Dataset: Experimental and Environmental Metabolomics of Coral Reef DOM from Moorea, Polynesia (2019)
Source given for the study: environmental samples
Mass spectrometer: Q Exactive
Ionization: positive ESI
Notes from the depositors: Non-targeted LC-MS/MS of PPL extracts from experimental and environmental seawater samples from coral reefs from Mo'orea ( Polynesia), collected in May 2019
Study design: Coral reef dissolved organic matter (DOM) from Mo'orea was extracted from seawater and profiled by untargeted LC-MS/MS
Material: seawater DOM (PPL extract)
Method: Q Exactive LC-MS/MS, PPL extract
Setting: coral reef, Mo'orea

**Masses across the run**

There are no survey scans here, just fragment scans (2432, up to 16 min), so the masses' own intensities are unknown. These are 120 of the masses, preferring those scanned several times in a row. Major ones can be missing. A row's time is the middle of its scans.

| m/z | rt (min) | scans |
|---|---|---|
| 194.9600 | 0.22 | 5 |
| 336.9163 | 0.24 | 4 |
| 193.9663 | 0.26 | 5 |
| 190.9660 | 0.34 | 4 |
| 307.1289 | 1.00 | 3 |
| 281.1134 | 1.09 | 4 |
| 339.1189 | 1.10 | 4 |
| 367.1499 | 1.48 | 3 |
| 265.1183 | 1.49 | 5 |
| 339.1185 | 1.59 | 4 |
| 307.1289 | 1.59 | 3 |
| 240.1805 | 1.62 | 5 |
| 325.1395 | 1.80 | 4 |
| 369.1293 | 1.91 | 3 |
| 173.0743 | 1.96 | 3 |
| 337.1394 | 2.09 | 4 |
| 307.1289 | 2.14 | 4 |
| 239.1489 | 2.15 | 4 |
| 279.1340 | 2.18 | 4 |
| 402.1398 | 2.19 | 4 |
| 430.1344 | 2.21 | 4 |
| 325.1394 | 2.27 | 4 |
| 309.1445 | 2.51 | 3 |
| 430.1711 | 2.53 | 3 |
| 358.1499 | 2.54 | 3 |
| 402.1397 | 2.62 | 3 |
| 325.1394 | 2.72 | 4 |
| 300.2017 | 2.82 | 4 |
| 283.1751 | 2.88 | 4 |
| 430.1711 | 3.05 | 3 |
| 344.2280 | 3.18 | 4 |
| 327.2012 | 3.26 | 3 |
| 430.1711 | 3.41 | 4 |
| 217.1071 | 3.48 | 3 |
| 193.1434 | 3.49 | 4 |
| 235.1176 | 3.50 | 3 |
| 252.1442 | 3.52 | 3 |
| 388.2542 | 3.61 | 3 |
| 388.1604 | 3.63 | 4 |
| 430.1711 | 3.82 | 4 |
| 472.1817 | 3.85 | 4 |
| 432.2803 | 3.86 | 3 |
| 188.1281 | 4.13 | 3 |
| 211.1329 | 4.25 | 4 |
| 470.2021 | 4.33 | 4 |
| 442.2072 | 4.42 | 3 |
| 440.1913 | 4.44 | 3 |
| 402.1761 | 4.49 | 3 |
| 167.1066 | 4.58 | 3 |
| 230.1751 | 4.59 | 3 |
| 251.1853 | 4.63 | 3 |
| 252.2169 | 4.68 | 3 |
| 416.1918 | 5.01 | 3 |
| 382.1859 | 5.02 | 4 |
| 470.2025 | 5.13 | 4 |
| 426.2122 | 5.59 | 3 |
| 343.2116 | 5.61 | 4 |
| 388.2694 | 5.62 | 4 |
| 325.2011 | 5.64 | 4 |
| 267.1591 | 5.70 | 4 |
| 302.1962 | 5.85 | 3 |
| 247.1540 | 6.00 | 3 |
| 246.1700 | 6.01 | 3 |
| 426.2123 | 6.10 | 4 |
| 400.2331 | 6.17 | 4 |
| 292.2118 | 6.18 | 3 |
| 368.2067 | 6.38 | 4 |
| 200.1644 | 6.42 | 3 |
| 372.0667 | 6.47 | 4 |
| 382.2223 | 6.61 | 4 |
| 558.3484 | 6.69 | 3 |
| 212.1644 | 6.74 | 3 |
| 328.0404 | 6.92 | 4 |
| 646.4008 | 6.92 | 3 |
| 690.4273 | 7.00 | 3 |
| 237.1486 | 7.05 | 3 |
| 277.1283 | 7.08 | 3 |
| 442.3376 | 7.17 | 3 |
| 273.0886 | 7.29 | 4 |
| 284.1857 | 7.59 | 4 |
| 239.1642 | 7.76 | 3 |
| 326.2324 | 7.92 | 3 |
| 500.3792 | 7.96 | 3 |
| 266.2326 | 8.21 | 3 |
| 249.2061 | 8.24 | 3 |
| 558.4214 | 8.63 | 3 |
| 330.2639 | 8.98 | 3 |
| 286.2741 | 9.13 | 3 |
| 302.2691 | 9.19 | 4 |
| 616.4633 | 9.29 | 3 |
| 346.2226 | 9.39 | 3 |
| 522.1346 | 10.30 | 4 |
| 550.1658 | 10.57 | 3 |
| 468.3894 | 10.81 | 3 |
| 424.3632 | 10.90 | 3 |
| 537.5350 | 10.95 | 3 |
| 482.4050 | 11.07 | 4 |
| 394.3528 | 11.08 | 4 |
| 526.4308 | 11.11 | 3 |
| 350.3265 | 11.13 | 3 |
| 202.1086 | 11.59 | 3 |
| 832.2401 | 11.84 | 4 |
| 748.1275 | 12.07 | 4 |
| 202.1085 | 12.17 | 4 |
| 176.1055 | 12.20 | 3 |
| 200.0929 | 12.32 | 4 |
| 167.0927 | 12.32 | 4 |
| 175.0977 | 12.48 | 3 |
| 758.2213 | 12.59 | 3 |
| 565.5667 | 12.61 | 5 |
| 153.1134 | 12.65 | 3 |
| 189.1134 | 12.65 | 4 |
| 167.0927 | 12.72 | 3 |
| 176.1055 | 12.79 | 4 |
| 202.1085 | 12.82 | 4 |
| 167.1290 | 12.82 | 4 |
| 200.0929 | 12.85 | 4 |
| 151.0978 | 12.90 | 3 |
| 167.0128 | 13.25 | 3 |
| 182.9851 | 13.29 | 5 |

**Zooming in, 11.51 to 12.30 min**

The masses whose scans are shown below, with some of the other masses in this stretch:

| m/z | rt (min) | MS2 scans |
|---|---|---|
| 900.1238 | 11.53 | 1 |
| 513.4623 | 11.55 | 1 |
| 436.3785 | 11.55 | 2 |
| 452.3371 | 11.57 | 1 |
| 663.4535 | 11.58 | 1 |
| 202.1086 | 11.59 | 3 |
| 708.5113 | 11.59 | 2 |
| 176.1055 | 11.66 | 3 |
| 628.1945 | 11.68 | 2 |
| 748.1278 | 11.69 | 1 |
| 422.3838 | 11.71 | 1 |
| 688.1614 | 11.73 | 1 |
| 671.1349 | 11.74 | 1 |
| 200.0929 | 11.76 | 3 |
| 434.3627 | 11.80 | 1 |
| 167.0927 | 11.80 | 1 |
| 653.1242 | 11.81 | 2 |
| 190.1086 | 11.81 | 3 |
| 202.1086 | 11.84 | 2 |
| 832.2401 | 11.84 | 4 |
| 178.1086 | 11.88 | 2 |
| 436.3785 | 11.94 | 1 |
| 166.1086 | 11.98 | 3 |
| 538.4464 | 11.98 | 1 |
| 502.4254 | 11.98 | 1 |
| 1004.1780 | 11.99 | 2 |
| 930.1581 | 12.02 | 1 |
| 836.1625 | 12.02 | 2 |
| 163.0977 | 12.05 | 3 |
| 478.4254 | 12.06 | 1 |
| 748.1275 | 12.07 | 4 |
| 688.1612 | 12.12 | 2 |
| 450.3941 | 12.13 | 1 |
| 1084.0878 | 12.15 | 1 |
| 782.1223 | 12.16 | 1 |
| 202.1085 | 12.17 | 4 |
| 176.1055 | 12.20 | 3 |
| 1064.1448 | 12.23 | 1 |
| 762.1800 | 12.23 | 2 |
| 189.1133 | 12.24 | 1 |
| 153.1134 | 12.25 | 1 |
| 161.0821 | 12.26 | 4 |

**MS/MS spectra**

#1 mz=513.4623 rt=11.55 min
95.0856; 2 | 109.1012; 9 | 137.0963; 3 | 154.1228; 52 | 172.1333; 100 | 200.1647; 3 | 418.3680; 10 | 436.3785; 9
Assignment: Ion formula C30H61N2O4+; adduct and structure open.
Peaks: 109.1012 C8H13+; 154.1228 C9H16NO+; 172.1333 C9H18NO2+; 418.3680 C27H48NO2+; 436.3785 C27H50NO3+

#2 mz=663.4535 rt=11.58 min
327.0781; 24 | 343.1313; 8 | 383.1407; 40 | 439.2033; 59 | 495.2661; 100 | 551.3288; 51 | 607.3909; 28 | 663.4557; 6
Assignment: Level 2: Tris(2,4-di-tert-butylphenyl)phosphate | C42H63O4P | [M+H]+ | CC(C)(C)c1ccc(OP(=O)(Oc2ccc(C(C)(C)C)cc2C(C)(C)C)Oc2ccc(C(C)(C)C)cc2C(C)(C)C)c(C(C)(C)C)c1. Class: Organic acids and derivatives / Organic phosphoric acids and derivatives.
Peaks: 383.1407 C22H24O4P+; 439.2033 C26H32O4P+; 495.2661 C30H40O4P+ (C12H24 lost); 551.3288 C34H48O4P+ (C8H16 lost); 607.3909 C38H56O4P+ (C4H8 lost); 663.4557 precursor

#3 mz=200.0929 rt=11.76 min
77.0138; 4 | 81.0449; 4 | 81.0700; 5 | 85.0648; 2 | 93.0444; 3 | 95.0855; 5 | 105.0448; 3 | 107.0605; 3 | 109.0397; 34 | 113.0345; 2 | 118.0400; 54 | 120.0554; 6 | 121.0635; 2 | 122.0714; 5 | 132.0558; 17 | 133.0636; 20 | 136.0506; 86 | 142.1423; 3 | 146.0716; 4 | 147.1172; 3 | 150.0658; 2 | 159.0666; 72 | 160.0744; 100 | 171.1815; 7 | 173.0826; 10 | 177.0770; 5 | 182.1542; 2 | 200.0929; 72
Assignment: Ion formula C10H10N5+; adduct and structure open.
Peaks: 118.0400 C6H4N3+ (C4H6N2 lost); 120.0554 C6H6N3+ (C4H4N2 lost); 122.0714 C6H8N3+ (C4H2N2 lost); 132.0558 C7H6N3+ (C3H4N2 lost); 133.0636 C7H7N3+•; 159.0666 C8H7N4+ (C2H3N lost); 160.0744 C8H8N4+•; 173.0826 C9H9N4+ (HCN lost); 200.0929 precursor

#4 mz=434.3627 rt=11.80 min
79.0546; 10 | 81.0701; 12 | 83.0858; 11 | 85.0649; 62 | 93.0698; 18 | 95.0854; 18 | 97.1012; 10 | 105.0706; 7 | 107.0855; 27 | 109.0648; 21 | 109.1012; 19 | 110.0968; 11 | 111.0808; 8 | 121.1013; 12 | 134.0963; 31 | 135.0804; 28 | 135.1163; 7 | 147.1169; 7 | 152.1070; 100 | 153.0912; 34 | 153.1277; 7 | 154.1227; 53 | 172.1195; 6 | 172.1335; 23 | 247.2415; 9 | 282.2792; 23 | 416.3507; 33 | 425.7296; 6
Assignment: C27H48NO3+; most likely C27H47NO3 as [M+H]+. No structure assigned.
Peaks: 79.0546 C6H7+; 81.0701 C6H9+; 83.0858 C6H11+; 85.0649 C5H9O+; 93.0698 C7H9+; 95.0854 C7H11+; 97.1012 C7H13+; 105.0706 C8H9+; 107.0855 C8H11+; 109.0648 C7H9O+; 109.1012 C8H13+; 110.0968 C7H12N+; 111.0808 C7H11O+; 121.1013 C9H13+; 134.0963 C9H12N+; 135.0804 C9H11O+; 135.1163 C10H15+; 147.1169 C11H15+; 152.1070 C9H14NO+; 153.0912 C9H13O2+; 153.1277 C10H17O+; 154.1227 C9H16NO+; 172.1335 C9H18NO2+; 247.2415 C18H31+ (C9H17NO3 lost); 282.2792 C18H36NO+ (C9H12O2 lost)

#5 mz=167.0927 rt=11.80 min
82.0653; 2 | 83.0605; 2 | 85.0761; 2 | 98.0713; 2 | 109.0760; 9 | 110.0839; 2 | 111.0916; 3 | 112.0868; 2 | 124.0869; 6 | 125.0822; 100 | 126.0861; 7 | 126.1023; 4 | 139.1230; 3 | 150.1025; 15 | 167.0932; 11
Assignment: C7H11N4O+; most likely C7H10N4O as [M+H]+. No structure assigned. Class: Organonitrogen compounds.
Peaks: 109.0760 C6H9N2+ (CH2N2O lost); 124.0869 C6H10N3+ (HNCO lost); 125.0822 C5H9N4+ (C2H2O lost); 167.0932 precursor
Possible structures for C7H10N4O [M+H]+ (probability): CC(=O)Nc1nc(C)nc(C)n1 (in silico), p=6%; CC(=O)Nc1nnc(C)c(C)n1 (in silico), p=5%; N-[6-(methylamino)pyrimidin-4-yl]acetamide, CNc1cc(NC(C)=O)ncn1, p=4%; other, p=85%

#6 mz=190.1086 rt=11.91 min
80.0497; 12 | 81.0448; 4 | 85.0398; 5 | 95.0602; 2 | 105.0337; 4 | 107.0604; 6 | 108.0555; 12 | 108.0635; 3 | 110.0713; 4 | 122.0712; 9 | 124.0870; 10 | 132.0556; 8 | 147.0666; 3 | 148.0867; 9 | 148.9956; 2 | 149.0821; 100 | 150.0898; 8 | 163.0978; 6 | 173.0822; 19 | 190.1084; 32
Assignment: Ion formula C9H12N5+; adduct and structure open.
Peaks: 80.0497 C5H6N+ (C4H6N4 lost); 107.0604 C6H7N2+ (C3H5N3 lost); 108.0555 C5H6N3+ (C4H6N2 lost); 110.0713 C5H8N3+ (C4H4N2 lost); 122.0712 C6H8N3+ (C3H4N2 lost); 124.0870 C6H10N3+ (C3H2N2 lost); 132.0556 C7H6N3+ (C2H6N2 lost); 148.0867 C8H10N3+ (CH2N2 lost); 149.0821 C7H9N4+ (C2H3N lost); 163.0978 C8H11N4+ (HCN lost); 173.0822 C9H9N4+ (NH3 lost); 190.1084 precursor

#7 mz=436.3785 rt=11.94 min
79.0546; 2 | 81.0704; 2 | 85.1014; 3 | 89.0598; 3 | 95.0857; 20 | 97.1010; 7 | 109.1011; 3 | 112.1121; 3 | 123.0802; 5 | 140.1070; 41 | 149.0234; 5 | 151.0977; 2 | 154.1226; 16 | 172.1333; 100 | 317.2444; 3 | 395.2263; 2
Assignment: C27H50NO3+; most likely C27H49NO3 as [M+H]+. No structure assigned.
Peaks: 95.0857 C7H11+; 97.1010 C7H13+; 123.0802 C8H11O+; 140.1070 C8H14NO+; 154.1226 C9H16NO+; 172.1333 C9H18NO2+

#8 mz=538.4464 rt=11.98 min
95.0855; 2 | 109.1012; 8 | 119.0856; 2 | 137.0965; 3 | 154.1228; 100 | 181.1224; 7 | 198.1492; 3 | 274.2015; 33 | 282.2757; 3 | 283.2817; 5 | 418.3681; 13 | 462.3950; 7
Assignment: C32H60NO5+; most likely C32H59NO5 as [M+H]+. No structure assigned.
Peaks: 109.1012 C8H13+; 154.1228 C9H16NO+; 181.1224 C11H17O2+; 274.2015 C14H28NO4+; 418.3681 C27H48NO2+ (C5H12O3 lost); 462.3950 C29H52NO3+ (C3H8O2 lost)
Possible structures for C32H59NO5 [M+H]+ (probability): CCCCCCCCC=CCCCCCCCC(=O)NCC1(CC(=O)OCCOCCOC)CCCCC1 (in silico), p=16%; other, p=84%

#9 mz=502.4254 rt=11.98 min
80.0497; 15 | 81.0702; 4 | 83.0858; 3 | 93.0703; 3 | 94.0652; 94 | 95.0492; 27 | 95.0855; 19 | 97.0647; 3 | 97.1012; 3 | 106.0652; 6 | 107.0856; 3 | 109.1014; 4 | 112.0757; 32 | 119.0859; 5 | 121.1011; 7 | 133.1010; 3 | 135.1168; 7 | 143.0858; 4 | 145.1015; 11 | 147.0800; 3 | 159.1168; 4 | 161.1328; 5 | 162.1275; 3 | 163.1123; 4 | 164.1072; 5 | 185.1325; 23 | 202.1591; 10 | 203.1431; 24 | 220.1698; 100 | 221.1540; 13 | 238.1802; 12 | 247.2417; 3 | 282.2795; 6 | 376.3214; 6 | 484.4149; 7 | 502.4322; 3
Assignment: Ion formula C32H56NO3+; adduct and structure open.
Peaks: 80.0497 C5H6N+; 94.0652 C6H8N+; 95.0492 C6H7O+; 95.0855 C7H11+; 106.0652 C7H8N+; 112.0757 C6H10NO+; 119.0859 C9H11+; 121.1011 C9H13+; 135.1168 C10H15+; 145.1015 C11H13+; 161.1328 C12H17+; 164.1072 C10H14NO+; 185.1325 C14H17+; 202.1591 C14H20N+; 203.1431 C14H19O+; 220.1698 C14H22NO+; 221.1540 C14H21O2+; 238.1802 C14H24NO2+; 282.2795 C18H36NO+; 376.3214 C24H42NO2+ (C8H14O lost); 484.4149 C32H54NO2+ (H2O lost)

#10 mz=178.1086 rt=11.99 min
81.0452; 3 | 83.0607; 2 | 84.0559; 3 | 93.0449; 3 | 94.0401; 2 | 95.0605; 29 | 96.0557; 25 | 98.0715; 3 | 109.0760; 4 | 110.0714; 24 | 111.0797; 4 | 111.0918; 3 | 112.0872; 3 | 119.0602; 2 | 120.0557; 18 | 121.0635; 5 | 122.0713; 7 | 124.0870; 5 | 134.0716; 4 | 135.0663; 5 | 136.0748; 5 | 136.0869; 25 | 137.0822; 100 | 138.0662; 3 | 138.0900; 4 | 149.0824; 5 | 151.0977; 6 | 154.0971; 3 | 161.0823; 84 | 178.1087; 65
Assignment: Ion formula C8H12N5+; adduct and structure open.
Peaks: 95.0605 C5H7N2+ (C3H5N3 lost); 96.0557 C4H6N3+ (C4H6N2 lost); 110.0714 C5H8N3+ (C3H4N2 lost); 120.0557 C6H6N3+ (C2H6N2 lost); 122.0713 C6H8N3+ (C2H4N2 lost); 124.0870 C6H10N3+ (C2H2N2 lost); 135.0663 C6H7N4+ (C2H5N lost); 136.0869 C7H10N3+ (CH2N2 lost); 137.0822 C6H9N4+ (C2H3N lost); 149.0824 C7H9N4+ (CH3N lost); 151.0977 C7H11N4+ (HCN lost); 161.0823 C8H9N4+ (NH3 lost); 178.1087 precursor

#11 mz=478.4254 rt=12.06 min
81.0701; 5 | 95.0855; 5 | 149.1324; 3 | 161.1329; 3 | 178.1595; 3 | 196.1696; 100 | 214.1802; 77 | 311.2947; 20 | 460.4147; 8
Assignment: Ion formula C30H56NO3+; adduct and structure open. Class: Fatty Acyls.
Peaks: 81.0701 C6H9+; 95.0855 C7H11+; 196.1696 C12H22NO+; 214.1802 C12H24NO2+; 311.2947 C20H39O2+ (C10H17NO lost); 460.4147 C30H54NO2+ (H2O lost)

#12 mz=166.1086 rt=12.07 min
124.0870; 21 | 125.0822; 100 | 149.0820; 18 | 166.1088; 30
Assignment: Ion formula C7H12N5+; adduct and structure open.
Peaks: 124.0870 C6H10N3+ (CH2N2 lost); 125.0822 C5H9N4+ (C2H3N lost); 149.0820 C7H9N4+ (NH3 lost); 166.1088 precursor

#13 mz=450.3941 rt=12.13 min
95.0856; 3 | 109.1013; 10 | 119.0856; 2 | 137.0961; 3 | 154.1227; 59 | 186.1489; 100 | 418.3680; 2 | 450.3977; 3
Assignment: Ion formula C28H52NO3+; adduct and structure open. Class: Fatty Acyls.
Peaks: 109.1013 C8H13+; 154.1227 C9H16NO+; 186.1489 C10H20NO2+; 450.3977 precursor

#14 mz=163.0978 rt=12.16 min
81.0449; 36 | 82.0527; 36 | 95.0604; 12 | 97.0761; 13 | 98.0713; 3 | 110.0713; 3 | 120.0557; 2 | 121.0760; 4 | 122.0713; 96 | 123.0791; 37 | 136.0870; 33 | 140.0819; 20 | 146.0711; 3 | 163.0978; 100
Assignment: Ion formula C8H11N4+; adduct and structure open.
Peaks: 81.0449 C4H5N2+ (C4H6N2 lost); 95.0604 C5H7N2+ (C3H4N2 lost); 97.0761 C5H9N2+ (C3H2N2 lost); 121.0760 C7H9N2+ (CH2N2 lost); 122.0713 C6H8N3+ (C2H3N lost); 123.0791 C6H9N3+•; 136.0870 C7H10N3+ (HCN lost); 163.0978 precursor

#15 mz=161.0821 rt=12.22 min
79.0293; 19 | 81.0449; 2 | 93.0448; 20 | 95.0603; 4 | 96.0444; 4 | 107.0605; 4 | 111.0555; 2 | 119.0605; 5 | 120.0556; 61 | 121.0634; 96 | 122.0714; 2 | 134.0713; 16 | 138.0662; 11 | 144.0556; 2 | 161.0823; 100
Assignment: Ion formula C8H9N4+; adduct and structure open.
Peaks: 79.0293 C4H3N2+ (C4H6N2 lost); 93.0448 C5H5N2+ (C3H4N2 lost); 119.0605 C7H7N2+ (CH2N2 lost); 120.0556 C6H6N3+ (C2H3N lost); 121.0634 C6H7N3+•; 134.0713 C7H8N3+ (HCN lost); 161.0823 precursor

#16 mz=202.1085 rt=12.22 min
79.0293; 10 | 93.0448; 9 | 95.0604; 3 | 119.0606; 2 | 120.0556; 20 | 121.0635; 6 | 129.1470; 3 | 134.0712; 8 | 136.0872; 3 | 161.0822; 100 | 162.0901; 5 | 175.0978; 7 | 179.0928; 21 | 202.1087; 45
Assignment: Ion formula C10H12N5+; adduct and structure open.
Peaks: 79.0293 C4H3N2+ (C6H9N3 lost); 93.0448 C5H5N2+ (C5H7N3 lost); 120.0556 C6H6N3+ (C4H6N2 lost); 134.0712 C7H8N3+ (C3H4N2 lost); 161.0822 C8H9N4+ (C2H3N lost); 175.0978 C9H11N4+ (HCN lost); 202.1087 precursor

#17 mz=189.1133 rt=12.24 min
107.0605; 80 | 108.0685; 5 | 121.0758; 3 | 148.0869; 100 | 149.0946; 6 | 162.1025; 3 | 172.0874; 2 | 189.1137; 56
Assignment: Ion formula C10H13N4+; adduct and structure open.
Peaks: 107.0605 C6H7N2+ (C4H6N2 lost); 148.0869 C8H10N3+ (C2H3N lost); 189.1137 precursor

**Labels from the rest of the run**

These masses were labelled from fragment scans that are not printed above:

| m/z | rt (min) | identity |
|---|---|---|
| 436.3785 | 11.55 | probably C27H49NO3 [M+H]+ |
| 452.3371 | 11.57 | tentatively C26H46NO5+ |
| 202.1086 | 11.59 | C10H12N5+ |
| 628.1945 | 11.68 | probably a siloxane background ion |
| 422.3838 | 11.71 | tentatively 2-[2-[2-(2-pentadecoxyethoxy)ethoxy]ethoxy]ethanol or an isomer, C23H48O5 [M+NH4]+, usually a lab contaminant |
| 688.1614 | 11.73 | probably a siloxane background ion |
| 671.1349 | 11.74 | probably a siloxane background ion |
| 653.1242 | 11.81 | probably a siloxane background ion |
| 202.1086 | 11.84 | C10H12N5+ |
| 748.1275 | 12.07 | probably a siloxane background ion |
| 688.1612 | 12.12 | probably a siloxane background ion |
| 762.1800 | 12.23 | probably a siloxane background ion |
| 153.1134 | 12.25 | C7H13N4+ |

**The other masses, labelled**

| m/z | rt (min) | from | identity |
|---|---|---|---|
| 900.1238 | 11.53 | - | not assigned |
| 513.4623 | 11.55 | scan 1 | C30H61N2O4+ |
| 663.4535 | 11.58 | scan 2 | putatively Tris(2,4-di-tert-butylphenyl)phosphate, C42H63O4P [M+H]+, usually a lab contaminant |
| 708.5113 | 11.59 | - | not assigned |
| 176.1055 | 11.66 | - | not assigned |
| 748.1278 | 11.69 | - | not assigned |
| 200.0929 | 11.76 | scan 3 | C10H10N5+ |
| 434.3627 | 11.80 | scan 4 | probably C27H47NO3 [M+H]+ |
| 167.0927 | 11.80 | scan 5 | probably C7H10N4O [M+H]+ |
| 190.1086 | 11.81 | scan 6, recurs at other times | C9H12N5+ (perhaps background, or a peak's tail) |
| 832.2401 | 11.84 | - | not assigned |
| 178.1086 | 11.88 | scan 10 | C8H12N5+ |
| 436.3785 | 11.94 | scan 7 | probably C27H49NO3 [M+H]+ |
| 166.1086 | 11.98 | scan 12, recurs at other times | C7H12N5+ (perhaps background, or a peak's tail) |
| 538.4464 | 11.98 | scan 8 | probably C32H59NO5 [M+H]+ |
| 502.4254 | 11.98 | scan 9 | C32H56NO3+ |
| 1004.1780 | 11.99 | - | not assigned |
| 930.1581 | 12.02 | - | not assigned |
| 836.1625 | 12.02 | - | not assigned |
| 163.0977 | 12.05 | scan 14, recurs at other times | C8H11N4+ (perhaps background, or a peak's tail) |
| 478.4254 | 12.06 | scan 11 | C30H56NO3+ |
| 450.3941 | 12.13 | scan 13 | C28H52NO3+ |
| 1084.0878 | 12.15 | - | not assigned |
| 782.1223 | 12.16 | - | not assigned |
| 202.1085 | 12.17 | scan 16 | C10H12N5+ |
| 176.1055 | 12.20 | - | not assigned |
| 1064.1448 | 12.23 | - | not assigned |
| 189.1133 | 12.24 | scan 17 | C10H13N4+ |
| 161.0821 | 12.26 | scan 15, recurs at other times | C8H9N4+ (perhaps background, or a peak's tail) |